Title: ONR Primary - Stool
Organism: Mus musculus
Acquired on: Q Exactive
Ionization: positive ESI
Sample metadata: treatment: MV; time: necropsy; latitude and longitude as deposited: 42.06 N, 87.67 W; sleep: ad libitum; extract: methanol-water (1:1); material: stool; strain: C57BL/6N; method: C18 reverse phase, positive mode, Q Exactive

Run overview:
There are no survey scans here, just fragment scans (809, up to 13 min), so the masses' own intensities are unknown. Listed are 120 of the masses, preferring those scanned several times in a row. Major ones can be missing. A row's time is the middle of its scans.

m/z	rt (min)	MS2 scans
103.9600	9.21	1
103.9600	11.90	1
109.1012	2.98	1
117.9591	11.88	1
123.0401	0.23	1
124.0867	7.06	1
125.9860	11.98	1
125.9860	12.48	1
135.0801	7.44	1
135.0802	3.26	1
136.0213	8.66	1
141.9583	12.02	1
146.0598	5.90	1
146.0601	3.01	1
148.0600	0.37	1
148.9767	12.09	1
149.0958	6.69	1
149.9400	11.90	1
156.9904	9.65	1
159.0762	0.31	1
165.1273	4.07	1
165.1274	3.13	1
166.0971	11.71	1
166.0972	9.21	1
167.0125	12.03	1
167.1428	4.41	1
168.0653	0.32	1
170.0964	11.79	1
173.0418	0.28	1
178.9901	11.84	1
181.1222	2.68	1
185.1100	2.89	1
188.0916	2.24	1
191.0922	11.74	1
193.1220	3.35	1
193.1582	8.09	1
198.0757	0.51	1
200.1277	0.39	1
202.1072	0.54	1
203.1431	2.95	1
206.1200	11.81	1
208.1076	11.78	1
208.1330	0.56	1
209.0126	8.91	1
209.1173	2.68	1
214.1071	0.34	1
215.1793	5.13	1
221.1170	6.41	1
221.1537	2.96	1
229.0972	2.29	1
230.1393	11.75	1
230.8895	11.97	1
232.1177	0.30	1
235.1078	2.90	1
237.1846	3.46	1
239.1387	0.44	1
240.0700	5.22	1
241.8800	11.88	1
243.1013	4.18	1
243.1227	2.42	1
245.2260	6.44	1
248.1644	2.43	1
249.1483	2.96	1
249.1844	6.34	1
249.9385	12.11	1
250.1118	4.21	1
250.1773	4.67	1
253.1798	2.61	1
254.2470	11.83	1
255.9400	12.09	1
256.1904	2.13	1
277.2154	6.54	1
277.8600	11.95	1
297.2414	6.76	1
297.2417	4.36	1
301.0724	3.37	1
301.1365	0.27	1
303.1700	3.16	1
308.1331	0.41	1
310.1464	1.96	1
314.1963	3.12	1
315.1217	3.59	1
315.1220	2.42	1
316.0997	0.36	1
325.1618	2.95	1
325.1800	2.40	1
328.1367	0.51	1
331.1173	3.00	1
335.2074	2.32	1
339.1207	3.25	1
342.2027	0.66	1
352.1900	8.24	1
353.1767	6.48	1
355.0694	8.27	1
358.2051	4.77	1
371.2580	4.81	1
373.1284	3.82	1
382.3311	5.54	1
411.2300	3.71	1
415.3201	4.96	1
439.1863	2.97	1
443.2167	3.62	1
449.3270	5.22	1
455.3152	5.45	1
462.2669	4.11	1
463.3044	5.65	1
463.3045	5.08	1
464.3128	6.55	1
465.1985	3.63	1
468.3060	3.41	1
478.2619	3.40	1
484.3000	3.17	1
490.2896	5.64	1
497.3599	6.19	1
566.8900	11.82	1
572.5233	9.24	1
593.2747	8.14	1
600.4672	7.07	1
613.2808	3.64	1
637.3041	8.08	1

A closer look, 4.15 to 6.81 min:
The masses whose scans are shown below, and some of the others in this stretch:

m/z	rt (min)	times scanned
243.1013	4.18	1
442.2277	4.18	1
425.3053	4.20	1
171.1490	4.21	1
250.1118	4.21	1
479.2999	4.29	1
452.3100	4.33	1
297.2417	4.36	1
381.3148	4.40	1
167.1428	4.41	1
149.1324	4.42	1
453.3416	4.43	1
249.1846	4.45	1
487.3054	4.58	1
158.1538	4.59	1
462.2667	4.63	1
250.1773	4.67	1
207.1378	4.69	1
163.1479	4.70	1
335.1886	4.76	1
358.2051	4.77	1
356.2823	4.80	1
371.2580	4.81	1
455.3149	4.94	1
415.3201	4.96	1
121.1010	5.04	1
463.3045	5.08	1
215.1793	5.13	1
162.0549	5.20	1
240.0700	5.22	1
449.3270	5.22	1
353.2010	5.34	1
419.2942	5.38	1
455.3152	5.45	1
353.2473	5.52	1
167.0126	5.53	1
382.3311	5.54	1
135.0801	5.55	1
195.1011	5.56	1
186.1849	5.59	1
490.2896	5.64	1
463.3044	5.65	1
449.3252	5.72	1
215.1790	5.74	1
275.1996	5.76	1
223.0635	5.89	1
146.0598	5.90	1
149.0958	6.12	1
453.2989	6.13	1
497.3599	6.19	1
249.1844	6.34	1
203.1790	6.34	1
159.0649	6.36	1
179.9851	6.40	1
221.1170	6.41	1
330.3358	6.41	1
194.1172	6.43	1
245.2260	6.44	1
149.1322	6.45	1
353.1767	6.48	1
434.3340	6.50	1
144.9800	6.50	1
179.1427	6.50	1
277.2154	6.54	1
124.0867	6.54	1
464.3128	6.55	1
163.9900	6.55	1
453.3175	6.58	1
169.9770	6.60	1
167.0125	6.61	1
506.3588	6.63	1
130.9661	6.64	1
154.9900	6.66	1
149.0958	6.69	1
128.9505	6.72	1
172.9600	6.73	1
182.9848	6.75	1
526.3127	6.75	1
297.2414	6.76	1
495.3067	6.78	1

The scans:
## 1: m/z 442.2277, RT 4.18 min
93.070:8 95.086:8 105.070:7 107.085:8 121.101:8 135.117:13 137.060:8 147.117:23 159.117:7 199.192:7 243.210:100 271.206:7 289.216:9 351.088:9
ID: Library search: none. No formula scored well. Small ions: 159.117 C12H15+, 147.117 C11H15+, 137.060 C8H9O2+, 135.117 C10H15+, 121.101 C9H13+, 107.085 C8H11+, 105.070 C8H9+, 95.086 C7H11+, 93.070 C7H9+.

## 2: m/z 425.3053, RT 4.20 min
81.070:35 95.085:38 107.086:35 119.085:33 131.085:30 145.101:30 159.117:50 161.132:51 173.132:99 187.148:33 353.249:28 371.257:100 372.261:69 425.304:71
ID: Tentative composition C28H41O3+.
Annotated peaks: 81.070 C6H9+; 95.085 C7H11+; 107.086 C8H11+; 119.085 C9H11+; 131.085 C10H11+; 145.101 C11H13+; 159.117 C12H15+; 161.132 C12H17+; 173.132 C13H17+; 187.148 C14H19+; 371.257 C24H35O3+ loss of C4H6; 425.304 C28H41O3+ precursor

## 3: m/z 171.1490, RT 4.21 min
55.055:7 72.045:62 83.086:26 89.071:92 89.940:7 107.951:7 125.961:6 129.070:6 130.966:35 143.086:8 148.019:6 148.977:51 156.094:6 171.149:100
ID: [M+H]+ of C9H18N2O; best candidate, uncertain: 3-Cyclohexyl-1,1-dimethylurea, CN(C)C(=O)NC1CCCCC1.
Chance of each structure for C9H18N2O [M+H]+: 0.59 3-Cyclohexyl-1,1-dimethylurea, CN(C)C(=O)NC1CCCCC1; 0.41 something else
Annotated peaks: 55.055 C4H7+; 72.045 C3H6NO+ loss of C6H13N; 83.086 C6H11+ loss of C3H8N2O; 89.071 C3H9N2O+ loss of C6H10; 171.149 C9H19N2O+ precursor

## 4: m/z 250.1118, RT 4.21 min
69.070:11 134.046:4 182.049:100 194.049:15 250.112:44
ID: [M+H]+ of C11H15N5S; best candidate, uncertain: N-(3-methylbut-2-enyl)-2-methylsulfanyl-7H-purin-6-amine, CSc1nc(NCC=C(C)C)c2[nH]cnc2n1.
Chance of each structure for C11H15N5S [M+H]+: 0.62 N-(3-methylbut-2-enyl)-2-methylsulfanyl-7H-purin-6-amine, CSc1nc(NCC=C(C)C)c2[nH]cnc2n1; 0.38 something else
Annotated peaks: 69.070 C5H9+; 134.046 C5H4N5+; 182.049 C6H8N5S+ loss of C5H8; 194.049 C7H8N5S+ loss of C4H8; 250.112 C11H16N5S+ precursor

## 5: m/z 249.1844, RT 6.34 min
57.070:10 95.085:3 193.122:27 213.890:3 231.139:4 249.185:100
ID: Likely formula C16H24O2 ([M+H]+, ion C16H25O2+).
Chance of each structure for C16H24O2 [M+H]+: 0.46 3',5'-Bis(tert-butyl)-4'-hydroxyacetophenone, CC(=O)c1cc(C(C)(C)C)c(O)c(C(C)(C)C)c1; 0.06 4-tert-butyl-3-methoxy-2-(3-methylbut-2-enyl)phenol, COc1c(C(C)(C)C)ccc(O)c1CC=C(C)C; 0.05 butyl 4-(2,2-dimethylpropyl)benzoate, CCCCOC(=O)c1ccc(CC(C)(C)C)cc1; 0.43 something else
Annotated peaks: 57.070 C4H9+; 95.085 C7H11+; 193.122 C12H17O2+ loss of C4H8; 249.185 C16H25O2+ precursor

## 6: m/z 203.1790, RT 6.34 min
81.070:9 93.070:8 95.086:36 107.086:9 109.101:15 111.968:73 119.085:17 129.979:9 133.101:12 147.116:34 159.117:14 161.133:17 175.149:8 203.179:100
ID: Composition C15H23+; not identified further.
Annotated peaks: 81.070 C6H9+; 93.070 C7H9+; 95.086 C7H11+; 107.086 C8H11+ loss of C7H12; 109.101 C8H13+ loss of C7H10; 119.085 C9H11+ loss of C6H12; 133.101 C10H13+ loss of C5H10; 147.116 C11H15+ loss of C4H8; 159.117 C12H15+ loss of C3H8; 161.133 C12H17+ loss of C3H6; 203.179 C15H23+ precursor

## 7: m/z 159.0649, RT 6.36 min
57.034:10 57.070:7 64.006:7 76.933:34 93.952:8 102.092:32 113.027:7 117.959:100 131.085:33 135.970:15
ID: Reads as inorganic or metal-containing ion. This scan alone may not settle the call.

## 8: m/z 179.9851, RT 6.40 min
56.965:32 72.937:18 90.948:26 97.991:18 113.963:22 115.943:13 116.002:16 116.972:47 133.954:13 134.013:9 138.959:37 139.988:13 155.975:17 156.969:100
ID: Likely iron adduct ion: FeC5H6N3O+.

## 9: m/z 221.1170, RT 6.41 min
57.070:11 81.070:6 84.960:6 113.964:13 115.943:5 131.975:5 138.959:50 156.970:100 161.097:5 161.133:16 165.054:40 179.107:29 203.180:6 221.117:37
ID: Composition C13H17O3+; not identified further. Some main peaks are unassigned, so the spectrum may be mixed.

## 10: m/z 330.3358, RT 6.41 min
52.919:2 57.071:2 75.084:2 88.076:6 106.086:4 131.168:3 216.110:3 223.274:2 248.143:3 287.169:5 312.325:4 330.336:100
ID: Likely formula C20H43NO2 ([M+H]+, ion C20H44NO2+).

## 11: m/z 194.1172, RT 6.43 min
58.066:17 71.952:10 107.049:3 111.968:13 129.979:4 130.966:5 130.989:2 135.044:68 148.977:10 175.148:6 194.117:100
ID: [M]+ of C11H16NO2; best candidate, uncertain: (4-carboxyphenyl)methyl-trimethylazanium, C[N+](C)(C)Cc1ccc(C(=O)O)cc1.
Chance of each structure for C11H16NO2 [M]+: 0.52 (4-carboxyphenyl)methyl-trimethylazanium, C[N+](C)(C)Cc1ccc(C(=O)O)cc1; 0.48 something else
Annotated peaks: 58.066 C3H8N+; 135.044 C8H7O2+ loss of C3H9N; 194.117 C11H16NO2+ precursor

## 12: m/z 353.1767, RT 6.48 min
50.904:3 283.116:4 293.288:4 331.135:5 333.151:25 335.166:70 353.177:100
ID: Composition C20H22FN4O+; not identified further. This scan alone may not settle the call.
Annotated peaks: 335.166 C20H20FN4+ loss of H2O; 353.177 C20H22FN4O+ precursor

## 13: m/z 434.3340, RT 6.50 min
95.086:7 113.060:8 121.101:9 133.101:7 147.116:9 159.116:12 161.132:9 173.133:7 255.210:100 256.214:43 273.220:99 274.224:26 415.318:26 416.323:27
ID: Likely formula C27H44O4 ([M+H]+, ion C27H45O4+). What was isolated is the M+1 isotope of that ion.

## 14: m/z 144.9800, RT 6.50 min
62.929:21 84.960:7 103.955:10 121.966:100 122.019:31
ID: Reads as inorganic or metal-containing ion.

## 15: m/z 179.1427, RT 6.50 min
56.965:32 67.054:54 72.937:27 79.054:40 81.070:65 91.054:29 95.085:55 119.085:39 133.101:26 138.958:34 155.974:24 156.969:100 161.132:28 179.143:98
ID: Composition C12H19O+; not identified further.
Annotated peaks: 67.054 C5H7+; 79.054 C6H7+; 81.070 C6H9+ loss of C6H10O; 91.054 C7H7+ loss of C5H12O; 95.085 C7H11+ loss of C5H8O; 119.085 C9H11+ loss of C3H8O; 133.101 C10H13+ loss of C2H6O; 161.132 C12H17+ loss of H2O; 179.143 C12H19O+ precursor

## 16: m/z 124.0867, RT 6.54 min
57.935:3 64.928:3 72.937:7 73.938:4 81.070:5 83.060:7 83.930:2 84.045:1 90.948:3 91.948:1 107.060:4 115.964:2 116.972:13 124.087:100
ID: Composition C6H10N3+; not identified further.

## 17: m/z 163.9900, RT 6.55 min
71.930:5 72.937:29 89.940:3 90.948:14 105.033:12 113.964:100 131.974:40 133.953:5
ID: Reads as inorganic or metal-containing ion.

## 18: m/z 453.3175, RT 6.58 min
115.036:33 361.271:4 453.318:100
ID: Likely formula C24H46O6 ([M+Na]+, ion C24H46NaO6+).
Annotated peaks: 115.036 C3H8NaO3+; 361.271 C21H38NaO3+ loss of C3H8O3; 453.318 C24H46NaO6+ precursor

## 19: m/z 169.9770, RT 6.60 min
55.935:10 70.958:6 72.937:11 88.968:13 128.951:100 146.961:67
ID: Reads as inorganic or metal-containing ion.

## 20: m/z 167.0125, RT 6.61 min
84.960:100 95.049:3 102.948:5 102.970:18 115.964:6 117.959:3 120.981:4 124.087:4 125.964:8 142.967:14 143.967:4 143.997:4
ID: Reads as inorganic or metal-containing ion.

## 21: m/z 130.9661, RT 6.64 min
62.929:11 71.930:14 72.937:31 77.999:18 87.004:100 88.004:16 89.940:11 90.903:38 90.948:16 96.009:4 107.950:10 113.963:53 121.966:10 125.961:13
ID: Reads as inorganic or metal-containing ion.

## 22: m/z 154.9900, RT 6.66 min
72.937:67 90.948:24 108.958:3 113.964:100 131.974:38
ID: Reads as inorganic or metal-containing ion.

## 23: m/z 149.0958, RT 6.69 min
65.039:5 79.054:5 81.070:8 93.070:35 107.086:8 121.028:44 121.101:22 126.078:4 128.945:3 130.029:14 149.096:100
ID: Composition C10H13O+; not identified further.
Annotated peaks: 65.039 C5H5+ loss of C5H8O; 79.054 C6H7+ loss of C4H6O; 81.070 C6H9+ loss of C4H4O; 93.070 C7H9+ loss of C3H4O; 107.086 C8H11+ loss of C2H2O; 121.101 C9H13+ loss of CO; 149.096 C10H13O+ precursor

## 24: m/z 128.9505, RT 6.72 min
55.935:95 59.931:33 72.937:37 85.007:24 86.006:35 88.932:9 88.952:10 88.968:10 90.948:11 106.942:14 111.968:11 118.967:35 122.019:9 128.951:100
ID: Reads as inorganic or metal-containing ion.

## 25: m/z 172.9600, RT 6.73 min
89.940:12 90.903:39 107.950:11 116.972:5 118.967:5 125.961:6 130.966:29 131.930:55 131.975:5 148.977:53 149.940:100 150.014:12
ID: Reads as inorganic or metal-containing ion.

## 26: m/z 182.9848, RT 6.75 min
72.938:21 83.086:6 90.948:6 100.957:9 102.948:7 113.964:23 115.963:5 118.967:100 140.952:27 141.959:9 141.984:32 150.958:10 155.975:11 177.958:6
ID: Reads as inorganic or metal-containing ion.

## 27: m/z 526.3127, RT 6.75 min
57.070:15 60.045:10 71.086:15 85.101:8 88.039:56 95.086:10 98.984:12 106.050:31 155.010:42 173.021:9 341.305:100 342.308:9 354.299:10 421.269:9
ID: A weak lead: LPS 18:0, C24H48NO9P, [M+H]+.
Annotated peaks: 57.070 C4H9+; 60.045 C2H6NO+; 71.086 C5H11+; 85.101 C6H13+; 88.039 C3H6NO2+; 95.086 C7H11+; 98.984 H4O4P+; 106.050 C3H8NO3+; 155.010 C3H8O5P+; 173.021 C3H10O6P+; 341.305 C21H41O3+; 354.299 C21H40NO3+; 421.269 C21H42O6P+

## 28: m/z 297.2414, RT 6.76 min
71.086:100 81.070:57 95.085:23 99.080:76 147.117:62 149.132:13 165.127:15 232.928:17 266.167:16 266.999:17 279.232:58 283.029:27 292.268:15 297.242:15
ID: A weak lead: FA 18:2;O, C18H32O3, [M+H]+.
Annotated peaks: 71.086 C5H11+; 81.070 C6H9+; 95.085 C7H11+; 99.080 C6H11O+; 147.117 C11H15+; 149.132 C11H17+; 165.127 C11H17O+; 279.232 C18H31O2+ loss of H2O; 297.242 C18H33O3+ precursor

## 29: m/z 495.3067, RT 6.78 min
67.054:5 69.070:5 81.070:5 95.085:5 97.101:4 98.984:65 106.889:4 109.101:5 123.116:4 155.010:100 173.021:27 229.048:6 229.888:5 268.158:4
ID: Likely formula C24H47O8P ([M+H]+, ion C24H48O8P+). Likely class: Glycerophospholipids.
Annotated peaks: 67.054 C5H7+; 69.070 C5H9+; 81.070 C6H9+; 95.085 C7H11+; 98.984 H4O4P+; 109.101 C8H13+; 123.116 C9H15+; 155.010 C3H8O5P+; 173.021 C3H10O6P+; 229.048 C6H14O7P+

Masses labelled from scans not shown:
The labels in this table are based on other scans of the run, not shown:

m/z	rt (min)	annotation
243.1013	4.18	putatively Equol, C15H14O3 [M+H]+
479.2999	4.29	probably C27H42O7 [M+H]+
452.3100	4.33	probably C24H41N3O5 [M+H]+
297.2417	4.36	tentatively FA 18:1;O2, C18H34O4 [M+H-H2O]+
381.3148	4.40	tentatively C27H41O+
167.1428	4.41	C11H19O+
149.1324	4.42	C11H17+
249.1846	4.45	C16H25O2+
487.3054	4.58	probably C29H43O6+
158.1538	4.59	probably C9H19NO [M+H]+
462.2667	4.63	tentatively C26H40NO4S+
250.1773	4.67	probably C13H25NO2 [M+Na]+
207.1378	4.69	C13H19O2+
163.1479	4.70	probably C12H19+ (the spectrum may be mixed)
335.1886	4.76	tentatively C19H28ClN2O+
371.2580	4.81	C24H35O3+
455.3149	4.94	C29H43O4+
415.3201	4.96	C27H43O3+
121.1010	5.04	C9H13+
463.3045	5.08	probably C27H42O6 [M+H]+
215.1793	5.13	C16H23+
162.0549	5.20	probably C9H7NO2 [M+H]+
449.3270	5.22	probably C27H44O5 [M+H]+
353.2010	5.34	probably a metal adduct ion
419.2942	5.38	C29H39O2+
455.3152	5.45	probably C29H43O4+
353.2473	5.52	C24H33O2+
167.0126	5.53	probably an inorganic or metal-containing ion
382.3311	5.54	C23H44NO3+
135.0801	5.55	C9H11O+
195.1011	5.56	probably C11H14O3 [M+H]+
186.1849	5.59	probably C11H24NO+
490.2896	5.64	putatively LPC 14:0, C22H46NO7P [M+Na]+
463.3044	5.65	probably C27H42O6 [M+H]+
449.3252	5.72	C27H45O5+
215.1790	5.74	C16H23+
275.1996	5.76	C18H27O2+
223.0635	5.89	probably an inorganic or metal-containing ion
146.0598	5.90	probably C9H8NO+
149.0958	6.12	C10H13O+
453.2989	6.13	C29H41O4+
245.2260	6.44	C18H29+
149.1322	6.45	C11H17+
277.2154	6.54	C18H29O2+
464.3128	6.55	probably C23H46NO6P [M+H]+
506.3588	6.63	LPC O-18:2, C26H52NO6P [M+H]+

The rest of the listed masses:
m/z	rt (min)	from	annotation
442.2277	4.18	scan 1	no label
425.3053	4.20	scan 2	tentatively C28H41O3+
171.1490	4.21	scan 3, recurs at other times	tentatively 3-Cyclohexyl-1,1-dimethylurea, C9H18N2O [M+H]+ (perhaps background, or a peak's tail)
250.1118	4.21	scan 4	tentatively N-(3-methylbut-2-enyl)-2-methylsulfanyl-7H-purin-6-amine, C11H15N5S [M+H]+
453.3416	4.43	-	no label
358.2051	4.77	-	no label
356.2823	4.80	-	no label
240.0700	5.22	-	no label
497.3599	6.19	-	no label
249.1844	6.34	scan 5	probably C16H24O2 [M+H]+
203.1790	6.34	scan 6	C15H23+
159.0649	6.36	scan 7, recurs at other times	probably an inorganic or metal-containing ion (perhaps background, or a peak's tail)
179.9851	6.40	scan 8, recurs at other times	probably an iron adduct ion (perhaps background, or a peak's tail)
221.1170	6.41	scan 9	probably C13H17O3+ (the spectrum may be mixed)
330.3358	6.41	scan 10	probably C20H43NO2 [M+H]+
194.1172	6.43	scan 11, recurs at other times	tentatively (4-carboxyphenyl)methyl-trimethylazanium, C11H16NO2 [M]+, usually a lab contaminant (perhaps background, or a peak's tail)
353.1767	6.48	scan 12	probably C20H22FN4O+
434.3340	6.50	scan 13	perhaps an isotope peak of C27H45O4+
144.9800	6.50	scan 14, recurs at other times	probably an inorganic or metal-containing ion (perhaps background, or a peak's tail)
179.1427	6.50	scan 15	C12H19O+
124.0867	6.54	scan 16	probably C6H10N3+
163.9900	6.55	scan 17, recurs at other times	probably an inorganic or metal-containing ion (perhaps background, or a peak's tail)
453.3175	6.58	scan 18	probably C24H46O6 [M+Na]+
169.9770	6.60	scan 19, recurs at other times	probably an inorganic or metal-containing ion (perhaps background, or a peak's tail)
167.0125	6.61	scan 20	probably an inorganic or metal-containing ion
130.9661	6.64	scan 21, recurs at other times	probably an inorganic or metal-containing ion (perhaps background, or a peak's tail)
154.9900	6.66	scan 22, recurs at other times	probably an inorganic or metal-containing ion (perhaps background, or a peak's tail)
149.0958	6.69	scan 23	C10H13O+
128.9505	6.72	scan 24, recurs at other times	probably an inorganic or metal-containing ion (perhaps background, or a peak's tail)
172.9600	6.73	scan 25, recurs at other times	probably an inorganic or metal-containing ion (perhaps background, or a peak's tail)
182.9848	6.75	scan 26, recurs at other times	probably an inorganic or metal-containing ion (perhaps background, or a peak's tail)
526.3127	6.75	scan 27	tentatively LPS 18:0, C24H48NO9P [M+H]+
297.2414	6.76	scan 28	tentatively FA 18:2;O, C18H32O3 [M+H]+
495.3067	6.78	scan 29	probably C24H47O8P [M+H]+